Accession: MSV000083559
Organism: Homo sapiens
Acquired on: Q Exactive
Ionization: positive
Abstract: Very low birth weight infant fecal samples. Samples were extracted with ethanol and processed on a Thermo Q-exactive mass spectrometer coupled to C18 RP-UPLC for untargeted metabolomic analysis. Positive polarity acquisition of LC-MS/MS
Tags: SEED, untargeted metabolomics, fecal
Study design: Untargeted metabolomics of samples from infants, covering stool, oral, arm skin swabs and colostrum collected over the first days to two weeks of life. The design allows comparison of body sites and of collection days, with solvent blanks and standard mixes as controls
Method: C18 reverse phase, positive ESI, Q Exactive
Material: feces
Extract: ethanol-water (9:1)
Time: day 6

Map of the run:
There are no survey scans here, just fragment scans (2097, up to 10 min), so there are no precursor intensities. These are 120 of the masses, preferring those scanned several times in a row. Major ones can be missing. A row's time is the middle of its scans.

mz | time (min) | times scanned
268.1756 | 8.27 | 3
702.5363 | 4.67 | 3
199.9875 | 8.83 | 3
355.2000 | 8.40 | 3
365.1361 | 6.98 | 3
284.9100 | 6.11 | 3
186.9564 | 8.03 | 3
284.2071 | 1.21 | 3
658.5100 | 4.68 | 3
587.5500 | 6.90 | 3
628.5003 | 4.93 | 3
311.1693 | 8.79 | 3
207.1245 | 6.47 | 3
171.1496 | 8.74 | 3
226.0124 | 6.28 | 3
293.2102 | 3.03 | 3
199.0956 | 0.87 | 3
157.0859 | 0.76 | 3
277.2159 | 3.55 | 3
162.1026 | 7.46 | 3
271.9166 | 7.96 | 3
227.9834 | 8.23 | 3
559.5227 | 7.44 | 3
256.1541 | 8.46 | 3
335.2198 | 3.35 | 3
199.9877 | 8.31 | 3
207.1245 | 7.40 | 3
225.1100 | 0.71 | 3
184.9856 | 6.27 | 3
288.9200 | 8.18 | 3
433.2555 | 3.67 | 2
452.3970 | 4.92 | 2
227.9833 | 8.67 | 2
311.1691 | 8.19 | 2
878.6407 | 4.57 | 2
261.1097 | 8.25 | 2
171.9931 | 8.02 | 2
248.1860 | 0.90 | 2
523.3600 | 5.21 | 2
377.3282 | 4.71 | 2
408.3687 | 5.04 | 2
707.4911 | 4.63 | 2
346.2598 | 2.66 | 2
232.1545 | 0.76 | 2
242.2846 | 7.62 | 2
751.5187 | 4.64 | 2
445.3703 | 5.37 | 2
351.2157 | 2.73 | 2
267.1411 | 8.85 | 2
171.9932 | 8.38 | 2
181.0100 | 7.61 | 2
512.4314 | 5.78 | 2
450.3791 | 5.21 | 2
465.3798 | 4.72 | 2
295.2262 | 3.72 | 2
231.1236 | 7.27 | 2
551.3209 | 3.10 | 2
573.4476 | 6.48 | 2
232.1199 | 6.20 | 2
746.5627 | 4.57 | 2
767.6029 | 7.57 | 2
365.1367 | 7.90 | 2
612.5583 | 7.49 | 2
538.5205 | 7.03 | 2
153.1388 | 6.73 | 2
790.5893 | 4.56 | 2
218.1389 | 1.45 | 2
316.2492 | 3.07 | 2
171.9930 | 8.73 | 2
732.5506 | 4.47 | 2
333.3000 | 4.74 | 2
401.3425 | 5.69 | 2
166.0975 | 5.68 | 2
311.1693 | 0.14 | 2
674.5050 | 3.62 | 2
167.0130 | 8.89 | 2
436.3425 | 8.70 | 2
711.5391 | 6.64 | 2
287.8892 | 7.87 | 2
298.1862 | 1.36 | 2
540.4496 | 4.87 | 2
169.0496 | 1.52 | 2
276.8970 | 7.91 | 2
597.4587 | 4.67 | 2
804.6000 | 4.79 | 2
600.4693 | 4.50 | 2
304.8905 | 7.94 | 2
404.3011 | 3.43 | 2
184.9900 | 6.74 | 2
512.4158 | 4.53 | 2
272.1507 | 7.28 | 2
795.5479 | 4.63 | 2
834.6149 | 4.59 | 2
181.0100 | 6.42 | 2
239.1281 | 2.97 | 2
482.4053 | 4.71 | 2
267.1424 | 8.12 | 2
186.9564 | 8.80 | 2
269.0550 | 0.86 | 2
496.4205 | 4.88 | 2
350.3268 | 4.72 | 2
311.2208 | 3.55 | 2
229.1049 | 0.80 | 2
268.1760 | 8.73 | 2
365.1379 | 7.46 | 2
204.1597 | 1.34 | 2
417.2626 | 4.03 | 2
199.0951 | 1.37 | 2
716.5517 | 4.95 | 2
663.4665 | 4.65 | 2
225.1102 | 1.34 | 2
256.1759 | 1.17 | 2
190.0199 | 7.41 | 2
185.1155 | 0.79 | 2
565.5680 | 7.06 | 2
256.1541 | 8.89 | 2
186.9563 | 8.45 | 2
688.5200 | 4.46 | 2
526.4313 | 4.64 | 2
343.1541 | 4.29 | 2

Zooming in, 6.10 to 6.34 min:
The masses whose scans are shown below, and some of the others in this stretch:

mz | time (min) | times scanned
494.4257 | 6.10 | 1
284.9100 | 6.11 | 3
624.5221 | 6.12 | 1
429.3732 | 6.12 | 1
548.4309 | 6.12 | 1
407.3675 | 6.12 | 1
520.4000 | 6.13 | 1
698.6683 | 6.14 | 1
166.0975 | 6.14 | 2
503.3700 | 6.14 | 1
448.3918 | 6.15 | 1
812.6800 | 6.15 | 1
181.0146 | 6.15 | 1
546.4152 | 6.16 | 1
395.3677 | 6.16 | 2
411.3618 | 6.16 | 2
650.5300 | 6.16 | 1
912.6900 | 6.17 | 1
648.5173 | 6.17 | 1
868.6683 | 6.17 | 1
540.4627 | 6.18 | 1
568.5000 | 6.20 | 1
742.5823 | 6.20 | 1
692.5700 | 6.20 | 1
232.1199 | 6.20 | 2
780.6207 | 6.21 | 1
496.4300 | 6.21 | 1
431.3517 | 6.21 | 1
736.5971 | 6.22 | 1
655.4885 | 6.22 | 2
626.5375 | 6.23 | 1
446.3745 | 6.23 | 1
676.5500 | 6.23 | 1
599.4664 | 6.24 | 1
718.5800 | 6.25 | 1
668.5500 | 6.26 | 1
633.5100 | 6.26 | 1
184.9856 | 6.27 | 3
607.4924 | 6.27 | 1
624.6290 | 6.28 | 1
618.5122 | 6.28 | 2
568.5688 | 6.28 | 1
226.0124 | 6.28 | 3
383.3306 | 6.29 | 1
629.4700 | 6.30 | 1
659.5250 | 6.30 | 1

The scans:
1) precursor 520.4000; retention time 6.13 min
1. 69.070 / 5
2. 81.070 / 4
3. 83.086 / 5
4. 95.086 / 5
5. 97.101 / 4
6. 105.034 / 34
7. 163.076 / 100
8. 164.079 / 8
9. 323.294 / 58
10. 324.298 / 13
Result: Ion C31H54NO5+, likely [M+NH4]+ of C31H50O5; structure open.
Ranked candidates for C31H50O5 [M+NH4]+: CCCCCCCCC=CCCCCCCCC(=O)OCC(C)OCC(C)OC(=O)c1ccccc1 (in silico) 9% | CCCCCCCCC=CCCCCCCCC(=O)OC(C)COC(C)COC(=O)c1ccccc1 (in silico) 6% | none of these 85%
Peaks: 69.070: C5H9+ | 81.070: C6H9+ | 83.086: C6H11+ | 95.086: C7H11+ | 97.101: C7H13+ | 105.034: C7H5O+ | 163.076: C10H11O2+ | 323.294: C21H39O2+ loss of C10H15NO3

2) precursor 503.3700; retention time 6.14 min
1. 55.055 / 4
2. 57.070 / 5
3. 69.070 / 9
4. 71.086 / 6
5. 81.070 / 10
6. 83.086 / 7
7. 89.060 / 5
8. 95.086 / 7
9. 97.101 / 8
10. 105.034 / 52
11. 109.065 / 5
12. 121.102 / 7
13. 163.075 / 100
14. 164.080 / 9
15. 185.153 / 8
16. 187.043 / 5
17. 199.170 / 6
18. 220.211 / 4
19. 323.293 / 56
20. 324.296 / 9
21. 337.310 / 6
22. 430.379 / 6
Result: Comes out with scan 1, and the two masses fit one molecule, C31H50O5, as [M+NH4]+ there and [M+H]+ here. Going by this scan only: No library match. Tentative formulas, best first: C26H51N2O7+, score 0.14. Small ions: 121.102 C9H13+, 97.101 C7H13+, 95.086 C7H11+, 89.060 C4H9O2+, 83.086 C6H11+, 81.070 C6H9+, 71.086 C5H11+, 69.070 C5H9+.

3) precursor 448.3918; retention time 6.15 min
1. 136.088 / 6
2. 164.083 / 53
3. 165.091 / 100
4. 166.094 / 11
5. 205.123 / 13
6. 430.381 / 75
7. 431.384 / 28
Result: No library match. Tentative formulas, best first: C25H55NO3P+, score 0.15. Neutral losses: H2O to 430.381.

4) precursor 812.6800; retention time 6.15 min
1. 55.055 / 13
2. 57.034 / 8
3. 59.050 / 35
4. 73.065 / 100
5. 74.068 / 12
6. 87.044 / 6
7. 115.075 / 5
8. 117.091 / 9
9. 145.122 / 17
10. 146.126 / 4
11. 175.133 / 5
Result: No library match. No confident formula. Small ions: 87.044 C4H7O2+, 73.065 C4H9O+, 59.050 C3H7O+, 57.034 C3H5O+, 55.055 C4H7+.

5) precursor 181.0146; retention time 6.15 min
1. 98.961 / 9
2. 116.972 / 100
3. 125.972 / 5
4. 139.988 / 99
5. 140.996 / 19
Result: Likely inorganic or metal-containing ion.

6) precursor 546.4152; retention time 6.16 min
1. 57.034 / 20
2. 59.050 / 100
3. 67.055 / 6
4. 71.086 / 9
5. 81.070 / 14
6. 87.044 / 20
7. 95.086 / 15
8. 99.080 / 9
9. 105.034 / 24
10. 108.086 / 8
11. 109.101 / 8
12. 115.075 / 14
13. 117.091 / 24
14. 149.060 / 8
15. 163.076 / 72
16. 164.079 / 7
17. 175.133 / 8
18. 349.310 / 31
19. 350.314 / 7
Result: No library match. Tentative formulas, best first: C33H56NO5+, score 0.72. Under C33H56NO5+: assigned ions: 349.310 C23H41O2+, 175.133 C9H19O3+, 163.076 C10H11O2+, 149.060 C9H9O2+, 117.091 C6H13O2+, 115.075 C6H11O2+, 109.101 C8H13+, 105.034 C7H5O+, 99.080 C6H11O+, 95.086 C7H11+, 87.044 C4H7O2+, 81.070 C6H9+, 71.086 C5H11+, 67.055 C5H7+, 59.050 C3H7O+, 57.034 C3H5O+.

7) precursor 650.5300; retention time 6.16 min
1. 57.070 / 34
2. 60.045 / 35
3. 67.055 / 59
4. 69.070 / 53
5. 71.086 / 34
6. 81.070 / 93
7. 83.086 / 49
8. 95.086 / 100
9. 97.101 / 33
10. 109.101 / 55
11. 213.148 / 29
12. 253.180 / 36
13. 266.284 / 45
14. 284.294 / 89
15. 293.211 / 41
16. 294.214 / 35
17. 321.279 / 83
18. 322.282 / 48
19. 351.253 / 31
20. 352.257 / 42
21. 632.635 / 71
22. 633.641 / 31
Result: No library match. Tentative formulas, best first: C34H72N3O8+, score 0.15. Small ions: 109.101 C8H13+, 97.101 C7H13+, 95.086 C7H11+, 83.086 C6H11+, 81.070 C6H9+, 71.086 C5H11+, 69.070 C5H9+, 67.055 C5H7+, 60.045 C2H6NO+, 57.070 C4H9+.

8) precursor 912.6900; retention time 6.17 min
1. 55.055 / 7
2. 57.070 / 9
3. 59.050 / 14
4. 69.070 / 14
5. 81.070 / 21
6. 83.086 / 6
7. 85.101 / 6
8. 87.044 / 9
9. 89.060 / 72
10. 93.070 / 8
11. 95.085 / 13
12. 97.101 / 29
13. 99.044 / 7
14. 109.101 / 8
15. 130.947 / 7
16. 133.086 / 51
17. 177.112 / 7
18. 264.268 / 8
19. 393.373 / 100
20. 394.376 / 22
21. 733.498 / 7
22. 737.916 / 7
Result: A weak lead: PI O-39:0, C48H95O12P, [M+NH4]+.
Peaks: 55.055: C4H7+ | 57.070: C4H9+ | 59.050: C3H7O+ | 69.070: C5H9+ | 81.070: C6H9+ | 83.086: C6H11+ | 85.101: C6H13+ | 87.044: C4H7O2+ | 93.070: C7H9+ | 95.085: C7H11+ | 97.101: C7H13+ | 99.044: C5H7O2+ | 109.101: C8H13+ | 264.268: C18H34N+ | 393.373: C26H49O2+

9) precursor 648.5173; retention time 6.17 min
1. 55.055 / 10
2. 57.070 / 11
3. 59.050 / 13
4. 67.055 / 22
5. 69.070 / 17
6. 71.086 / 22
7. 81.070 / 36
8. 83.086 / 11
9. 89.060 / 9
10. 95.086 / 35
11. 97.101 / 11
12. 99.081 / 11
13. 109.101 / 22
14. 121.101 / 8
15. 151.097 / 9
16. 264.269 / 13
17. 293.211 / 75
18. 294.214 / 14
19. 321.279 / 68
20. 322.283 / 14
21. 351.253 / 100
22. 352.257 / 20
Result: Tentative composition C39H70NO6+.
Peaks: 55.055: C4H7+ | 57.070: C4H9+ | 59.050: C3H7O+ | 67.055: C5H7+ | 69.070: C5H9+ | 71.086: C5H11+ | 81.070: C6H9+ | 83.086: C6H11+ | 95.086: C7H11+ | 97.101: C7H13+ | 99.081: C6H11O+ | 109.101: C8H13+ | 121.101: C9H13+ | 151.097: C6H15O4+ | 264.269: C18H34N+ | 293.211: C18H29O3+ | 321.279: C21H37O2+ | 351.253: C21H35O4+

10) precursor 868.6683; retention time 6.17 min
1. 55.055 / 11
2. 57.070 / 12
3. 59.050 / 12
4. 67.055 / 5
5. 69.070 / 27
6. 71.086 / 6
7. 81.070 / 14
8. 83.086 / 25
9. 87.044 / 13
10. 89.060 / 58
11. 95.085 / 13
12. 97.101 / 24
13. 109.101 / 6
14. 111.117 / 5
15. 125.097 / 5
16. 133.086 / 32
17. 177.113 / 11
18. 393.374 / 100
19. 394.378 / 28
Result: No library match. No confident formula. Small ions: 109.101 C8H13+, 97.101 C7H13+, 95.085 C7H11+, 89.060 C4H9O2+, 87.044 C4H7O2+, 83.086 C6H11+, 81.070 C6H9+, 71.086 C5H11+, 69.070 C5H9+, 67.055 C5H7+, 59.050 C3H7O+, 57.070 C4H9+, 55.055 C4H7+.

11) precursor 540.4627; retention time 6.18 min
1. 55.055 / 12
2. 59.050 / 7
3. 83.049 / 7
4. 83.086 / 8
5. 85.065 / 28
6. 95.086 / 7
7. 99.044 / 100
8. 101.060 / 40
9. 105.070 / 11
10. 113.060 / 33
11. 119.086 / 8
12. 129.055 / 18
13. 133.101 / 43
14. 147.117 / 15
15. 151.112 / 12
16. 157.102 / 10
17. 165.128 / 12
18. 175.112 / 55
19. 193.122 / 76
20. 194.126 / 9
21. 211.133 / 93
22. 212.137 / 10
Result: Tentative composition C32H62NO5+.
Peaks: 55.055: C4H7+ | 59.050: C3H7O+ | 83.049: C5H7O+ | 83.086: C6H11+ | 85.065: C5H9O+ | 95.086: C7H11+ | 99.044: C5H7O2+ | 101.060: C5H9O2+ | 105.070: C8H9+ | 113.060: C6H9O2+ | 119.086: C9H11+ | 129.055: C6H9O3+ | 147.117: C11H15+ | 151.112: C10H15O+ | 157.102: C12H13+ | 165.128: C11H17O+ | 175.112: C12H15O+ | 193.122: C12H17O2+ | 211.133: C12H19O3+

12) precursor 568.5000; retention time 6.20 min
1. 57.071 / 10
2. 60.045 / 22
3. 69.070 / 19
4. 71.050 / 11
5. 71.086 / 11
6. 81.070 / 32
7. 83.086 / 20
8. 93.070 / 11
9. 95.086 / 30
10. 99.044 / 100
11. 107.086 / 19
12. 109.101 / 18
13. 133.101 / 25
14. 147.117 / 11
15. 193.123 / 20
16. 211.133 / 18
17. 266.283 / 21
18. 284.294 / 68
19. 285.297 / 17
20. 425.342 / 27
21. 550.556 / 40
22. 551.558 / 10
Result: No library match. No confident formula. Small ions: 147.117 C11H15+, 109.101 C8H13+, 107.086 C8H11+, 95.086 C7H11+, 93.070 C7H9+, 83.086 C6H11+, 81.070 C6H9+, 71.086 C5H11+, 71.050 C4H7O+, 69.070 C5H9+, 60.045 C2H6NO+, 57.071 C4H9+.

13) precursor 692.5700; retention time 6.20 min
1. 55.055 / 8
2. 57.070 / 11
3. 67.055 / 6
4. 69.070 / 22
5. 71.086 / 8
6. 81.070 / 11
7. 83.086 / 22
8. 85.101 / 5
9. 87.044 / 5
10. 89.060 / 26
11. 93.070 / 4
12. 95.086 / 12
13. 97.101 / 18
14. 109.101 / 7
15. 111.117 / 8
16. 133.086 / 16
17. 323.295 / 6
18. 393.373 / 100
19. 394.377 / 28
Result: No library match. No confident formula. Small ions: 111.117 C8H15+, 109.101 C8H13+, 97.101 C7H13+, 95.086 C7H11+, 89.060 C4H9O2+, 83.086 C6H11+, 81.070 C6H9+, 71.086 C5H11+, 69.070 C5H9+, 67.055 C5H7+, 57.070 C4H9+, 55.055 C4H7+.

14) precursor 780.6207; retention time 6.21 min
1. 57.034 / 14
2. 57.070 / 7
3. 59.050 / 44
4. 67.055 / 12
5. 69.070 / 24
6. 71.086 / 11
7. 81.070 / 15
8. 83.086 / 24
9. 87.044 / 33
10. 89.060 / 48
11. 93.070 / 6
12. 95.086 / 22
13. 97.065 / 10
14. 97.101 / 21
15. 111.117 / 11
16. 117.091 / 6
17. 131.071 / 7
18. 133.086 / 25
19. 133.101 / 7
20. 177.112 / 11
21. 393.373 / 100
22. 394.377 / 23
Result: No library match. No confident formula. Small ions: 111.117 C8H15+, 97.101 C7H13+, 97.065 C6H9O+, 95.086 C7H11+, 93.070 C7H9+, 89.060 C4H9O2+, 87.044 C4H7O2+, 83.086 C6H11+, 81.070 C6H9+, 71.086 C5H11+, 69.070 C5H9+, 67.055 C5H7+, 59.050 C3H7O+, 57.070 C4H9+, 57.034 C3H5O+.

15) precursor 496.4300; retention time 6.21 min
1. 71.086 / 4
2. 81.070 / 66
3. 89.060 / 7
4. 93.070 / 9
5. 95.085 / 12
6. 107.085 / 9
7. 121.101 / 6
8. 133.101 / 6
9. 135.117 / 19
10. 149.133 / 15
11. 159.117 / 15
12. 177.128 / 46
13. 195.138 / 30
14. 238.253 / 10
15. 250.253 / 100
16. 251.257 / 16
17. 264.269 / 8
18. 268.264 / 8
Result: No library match. No confident formula. Small ions: 159.117 C12H15+, 149.133 C11H17+, 135.117 C10H15+, 121.101 C9H13+, 107.085 C8H11+, 95.085 C7H11+, 93.070 C7H9+, 89.060 C4H9O2+, 81.070 C6H9+.

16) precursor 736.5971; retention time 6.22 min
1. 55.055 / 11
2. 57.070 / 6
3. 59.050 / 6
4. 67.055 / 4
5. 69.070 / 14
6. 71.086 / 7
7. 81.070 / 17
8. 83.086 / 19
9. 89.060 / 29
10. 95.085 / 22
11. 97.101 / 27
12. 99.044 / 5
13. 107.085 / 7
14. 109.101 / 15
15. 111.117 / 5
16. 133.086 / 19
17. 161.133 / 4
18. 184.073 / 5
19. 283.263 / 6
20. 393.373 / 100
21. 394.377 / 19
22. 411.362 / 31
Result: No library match. No confident formula. Small ions: 109.101 C8H13+, 107.085 C8H11+, 99.044 C5H7O2+, 97.101 C7H13+, 95.085 C7H11+, 89.060 C4H9O2+, 83.086 C6H11+, 81.070 C6H9+, 71.086 C5H11+, 69.070 C5H9+, 59.050 C3H7O+, 57.070 C4H9+, 55.055 C4H7+.

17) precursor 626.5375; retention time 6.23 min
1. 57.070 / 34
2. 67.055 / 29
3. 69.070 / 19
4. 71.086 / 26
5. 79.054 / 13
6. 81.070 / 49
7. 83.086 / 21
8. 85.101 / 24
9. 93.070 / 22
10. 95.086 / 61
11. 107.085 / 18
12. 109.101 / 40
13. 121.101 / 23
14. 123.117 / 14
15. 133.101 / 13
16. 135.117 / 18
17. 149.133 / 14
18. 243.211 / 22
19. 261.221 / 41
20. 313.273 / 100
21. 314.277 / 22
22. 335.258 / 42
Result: Tentative composition C37H72NO6+.
Peaks: 57.070: C4H9+ | 67.055: C5H7+ | 69.070: C5H9+ | 71.086: C5H11+ | 79.054: C6H7+ | 81.070: C6H9+ | 83.086: C6H11+ | 85.101: C6H13+ | 93.070: C7H9+ | 95.086: C7H11+ | 107.085: C8H11+ | 109.101: C8H13+ | 121.101: C9H13+ | 123.117: C9H15+ | 135.117: C10H15+ | 149.133: C11H17+ | 243.211: C18H27+ | 261.221: C18H29O+ | 313.273: C19H37O3+ | 335.258: C21H35O3+

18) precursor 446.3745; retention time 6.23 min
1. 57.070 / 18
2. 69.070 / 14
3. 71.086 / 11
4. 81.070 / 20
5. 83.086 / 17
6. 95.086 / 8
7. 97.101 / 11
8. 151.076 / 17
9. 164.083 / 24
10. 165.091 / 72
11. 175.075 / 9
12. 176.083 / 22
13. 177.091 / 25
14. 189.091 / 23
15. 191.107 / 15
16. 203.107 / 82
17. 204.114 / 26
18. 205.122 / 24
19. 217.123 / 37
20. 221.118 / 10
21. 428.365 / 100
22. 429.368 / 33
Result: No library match. Tentative formulas, best first: C27H48N3O2+, score 0.88; C26H53ClNO2+, score 0.10. Top candidate: [M+H]+ of C27H47N3O2. Under C27H48N3O2+: fragments: 428.365 C27H46N3O+, 217.123 C14H17O2+, 205.122 C13H17O2+, 204.114 C11H14N3O+, 203.107 C13H15O2+, 191.107 C12H15O2+, 189.091 C12H13O2+, 177.091 C11H13O2+, 175.075 C11H11O2+, 165.091 C10H13O2+, 151.076 C9H11O2+, 97.101 C7H13+, 95.086 C7H11+, 83.086 C6H11+, 81.070 C6H9+, 71.086 C5H11+, 69.070 C5H9+, 57.070 C4H9+. Neutral losses: H2O to 428.365.

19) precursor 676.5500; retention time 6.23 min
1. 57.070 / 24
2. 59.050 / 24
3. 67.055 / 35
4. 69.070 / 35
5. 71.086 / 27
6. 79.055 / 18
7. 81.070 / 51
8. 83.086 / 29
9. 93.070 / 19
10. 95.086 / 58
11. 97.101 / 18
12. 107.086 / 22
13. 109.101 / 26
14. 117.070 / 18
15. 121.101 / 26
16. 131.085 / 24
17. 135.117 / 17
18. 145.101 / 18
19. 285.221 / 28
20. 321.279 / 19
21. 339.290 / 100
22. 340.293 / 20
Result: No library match. Tentative formulas, best first: C41H74NO6+, score 0.67. Top candidate: [M+NH4]+ of C41H70O6. Under C41H74NO6+: peaks explained: 339.290 C21H39O3+, 321.279 C21H37O2+, 285.221 C20H29O+, 145.101 C11H13+, 135.117 C10H15+, 131.085 C10H11+, 121.101 C9H13+, 117.070 C9H9+, 109.101 C8H13+, 107.086 C8H11+, 97.101 C7H13+, 95.086 C7H11+, 93.070 C7H9+, 83.086 C6H11+, 81.070 C6H9+, 79.055 C6H7+, 71.086 C5H11+, 69.070 C5H9+, 67.055 C5H7+, 59.050 C3H7O+, 57.070 C4H9+.

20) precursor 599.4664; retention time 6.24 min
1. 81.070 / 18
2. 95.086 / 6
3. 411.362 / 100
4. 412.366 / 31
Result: Ion C38H63O5+, likely [M+H]+ of C38H62O5; structure open.
Ranked candidates for C38H62O5 [M+H]+: CCC(CCC(C)C1CCC2C3C(=O)C=C4CC(OC(=O)CCCCCCCC(=O)O)CCC4(C)C3CCC12C)C(C)C (in silico) 13% | CCCCCCCCCCCCC=CC12C(=O)OC3(C)OC4(C)OC(=O)C(=CC1CCCCCCCCCCCC)C4C32 6% | none of these 81%
Peaks: 81.070: C6H9+ | 95.086: C7H11+ | 411.362: C29H47O+ loss of C9H16O4

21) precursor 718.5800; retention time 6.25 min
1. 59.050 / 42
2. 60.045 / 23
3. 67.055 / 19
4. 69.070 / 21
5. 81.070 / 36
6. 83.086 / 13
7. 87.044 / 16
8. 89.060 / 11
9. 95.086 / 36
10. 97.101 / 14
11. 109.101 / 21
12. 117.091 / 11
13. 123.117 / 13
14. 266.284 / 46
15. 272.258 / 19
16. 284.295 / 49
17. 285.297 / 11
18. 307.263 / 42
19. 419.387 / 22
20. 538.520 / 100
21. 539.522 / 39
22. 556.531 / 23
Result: Tentative composition C40H80NO9+. This scan alone may not settle the call.
Peaks: 59.050: C3H7O+ | 60.045: C2H6NO+ | 67.055: C5H7+ | 69.070: C5H9+ | 81.070: C6H9+ | 83.086: C6H11+ | 87.044: C4H7O2+ | 95.086: C7H11+ | 97.101: C7H13+ | 109.101: C8H13+ | 117.091: C6H13O2+ | 123.117: C9H15+ | 266.284: C18H36N+ | 272.258: C16H34NO2+ | 284.295: C18H38NO+ | 307.263: C20H35O2+ | 538.520: C34H68NO3+ loss of C6H12O6 | 556.531: C34H70NO4+ loss of C6H10O5

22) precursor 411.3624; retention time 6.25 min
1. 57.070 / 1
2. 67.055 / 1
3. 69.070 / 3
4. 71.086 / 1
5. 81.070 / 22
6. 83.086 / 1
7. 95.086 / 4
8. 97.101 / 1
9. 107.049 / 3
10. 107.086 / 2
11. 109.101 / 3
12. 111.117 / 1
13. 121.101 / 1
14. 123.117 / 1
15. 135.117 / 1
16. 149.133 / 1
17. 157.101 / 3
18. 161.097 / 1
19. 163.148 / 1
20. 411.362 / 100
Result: Ion C29H47O+, likely [M+H]+ of C29H46O; structure open. Class: Steroids and steroid derivatives.
Ranked candidates: Stigmasta-3,5-dien-7-one, CCC(CCC(C)C1CCC2C3C(=O)C=C4C=CCCC4(C)C3CCC12C)C(C)C as [M+H]+ 32% | CCC(CCC(C)C1CCC2C3C(=O)C=C4CC(O)CCC4(C)C3CCC12C)C(C)C as [M+H-H2O]+ 6% | Stigmasta-4,6-dien-3-one, CCC(CCC(C)C1CCC2C3C=CC4=CC(=O)CCC4(C)C3CCC12C)C(C)C as [M+H]+ 4% | none of these 58%
Peaks: 57.070: C4H9+ | 67.055: C5H7+ | 69.070: C5H9+ | 71.086: C5H11+ | 81.070: C6H9+ | 83.086: C6H11+ | 95.086: C7H11+ | 97.101: C7H13+ | 107.049: C7H7O+ | 107.086: C8H11+ | 109.101: C8H13+ | 111.117: C8H15+ | 121.101: C9H13+ | 123.117: C9H15+ | 135.117: C10H15+ | 149.133: C11H17+ | 157.101: C12H13+ | 161.097: C11H13O+ | 163.148: C12H19+ | 411.362: precursor

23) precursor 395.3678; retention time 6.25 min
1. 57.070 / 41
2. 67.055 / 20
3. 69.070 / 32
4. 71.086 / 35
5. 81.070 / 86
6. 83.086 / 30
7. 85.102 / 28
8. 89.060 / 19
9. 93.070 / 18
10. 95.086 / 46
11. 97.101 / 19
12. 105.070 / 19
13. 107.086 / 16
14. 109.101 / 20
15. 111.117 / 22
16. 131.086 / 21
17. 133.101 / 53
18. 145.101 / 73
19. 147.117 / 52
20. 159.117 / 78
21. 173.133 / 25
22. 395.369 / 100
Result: Ion C29H47+, likely [M+H-2H2O]+ of C29H50O2; structure open.
Peaks: 57.070: C4H9+ | 67.055: C5H7+ | 69.070: C5H9+ | 71.086: C5H11+ | 81.070: C6H9+ | 83.086: C6H11+ | 85.102: C6H13+ | 93.070: C7H9+ | 95.086: C7H11+ | 97.101: C7H13+ | 105.070: C8H9+ | 107.086: C8H11+ | 109.101: C8H13+ | 111.117: C8H15+ | 131.086: C10H11+ | 145.101: C11H13+ | 147.117: C11H15+ | 159.117: C12H15+ | 173.133: C13H17+ | 395.369: precursor

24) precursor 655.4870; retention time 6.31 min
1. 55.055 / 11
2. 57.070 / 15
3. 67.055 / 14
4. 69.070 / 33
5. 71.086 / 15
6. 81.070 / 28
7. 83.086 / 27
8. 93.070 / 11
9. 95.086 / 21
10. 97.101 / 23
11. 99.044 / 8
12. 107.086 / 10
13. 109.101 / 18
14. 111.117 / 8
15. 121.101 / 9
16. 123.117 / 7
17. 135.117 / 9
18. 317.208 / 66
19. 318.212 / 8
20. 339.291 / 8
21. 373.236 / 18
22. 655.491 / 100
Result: Tentative composition C39H68NaO6+.
Peaks: 55.055: C4H7+ | 57.070: C4H9+ | 67.055: C5H7+ | 69.070: C5H9+ | 71.086: C5H11+ | 81.070: C6H9+ | 83.086: C6H11+ | 93.070: C7H9+ | 95.086: C7H11+ | 97.101: C7H13+ | 99.044: C5H7O2+ | 107.086: C8H11+ | 109.101: C8H13+ | 111.117: C8H15+ | 121.101: C9H13+ | 123.117: C9H15+ | 135.117: C10H15+ | 317.208: C18H30NaO3+ | 339.291: C21H39O3+ | 655.491: precursor

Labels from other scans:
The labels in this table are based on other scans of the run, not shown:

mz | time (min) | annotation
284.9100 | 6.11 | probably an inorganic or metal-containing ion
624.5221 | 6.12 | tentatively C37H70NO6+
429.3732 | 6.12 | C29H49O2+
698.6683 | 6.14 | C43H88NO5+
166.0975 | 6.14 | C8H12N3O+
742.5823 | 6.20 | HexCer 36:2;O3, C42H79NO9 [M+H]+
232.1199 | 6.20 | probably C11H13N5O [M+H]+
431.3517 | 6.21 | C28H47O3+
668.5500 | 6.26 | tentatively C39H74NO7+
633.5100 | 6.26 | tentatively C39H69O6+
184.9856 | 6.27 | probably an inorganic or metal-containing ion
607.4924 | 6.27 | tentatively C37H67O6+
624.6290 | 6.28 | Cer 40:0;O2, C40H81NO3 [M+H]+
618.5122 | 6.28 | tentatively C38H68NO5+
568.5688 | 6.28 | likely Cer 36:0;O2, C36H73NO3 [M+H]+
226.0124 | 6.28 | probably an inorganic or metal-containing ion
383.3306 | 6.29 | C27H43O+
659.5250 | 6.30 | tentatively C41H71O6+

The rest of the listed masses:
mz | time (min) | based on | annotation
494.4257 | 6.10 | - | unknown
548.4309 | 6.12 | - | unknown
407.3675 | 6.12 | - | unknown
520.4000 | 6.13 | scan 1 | probably C31H50O5 [M+NH4]+
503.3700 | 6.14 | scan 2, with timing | probably [M+H]+ of the molecule that gives 520.4000 (C31H50O5)
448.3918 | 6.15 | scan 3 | unknown
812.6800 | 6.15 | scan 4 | unknown
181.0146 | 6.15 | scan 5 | probably an inorganic or metal-containing ion
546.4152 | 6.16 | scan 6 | unknown
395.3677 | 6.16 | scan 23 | probably C29H50O2 [M+H-2H2O]+
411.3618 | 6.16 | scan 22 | probably C29H46O [M+H]+
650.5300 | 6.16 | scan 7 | unknown
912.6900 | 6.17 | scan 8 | tentatively PI O-39:0, C48H95O12P [M+NH4]+
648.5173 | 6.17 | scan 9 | tentatively C39H70NO6+
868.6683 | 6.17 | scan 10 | unknown
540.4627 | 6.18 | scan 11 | tentatively C32H62NO5+
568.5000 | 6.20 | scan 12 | unknown
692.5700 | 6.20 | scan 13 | unknown
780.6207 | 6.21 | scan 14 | unknown
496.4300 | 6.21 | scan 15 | unknown
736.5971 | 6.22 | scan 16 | unknown
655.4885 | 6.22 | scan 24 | tentatively C39H68NaO6+
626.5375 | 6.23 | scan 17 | tentatively C37H72NO6+
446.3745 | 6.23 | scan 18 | unknown
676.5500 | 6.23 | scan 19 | unknown
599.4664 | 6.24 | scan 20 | probably C38H62O5 [M+H]+
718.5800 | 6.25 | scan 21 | tentatively C40H80NO9+
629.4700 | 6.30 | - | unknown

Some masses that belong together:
- At 6.13 min, 2 masses probably come from one molecule, C31H50O5: 520.4000 [M+NH4]+ and 503.3700 [M+H]+.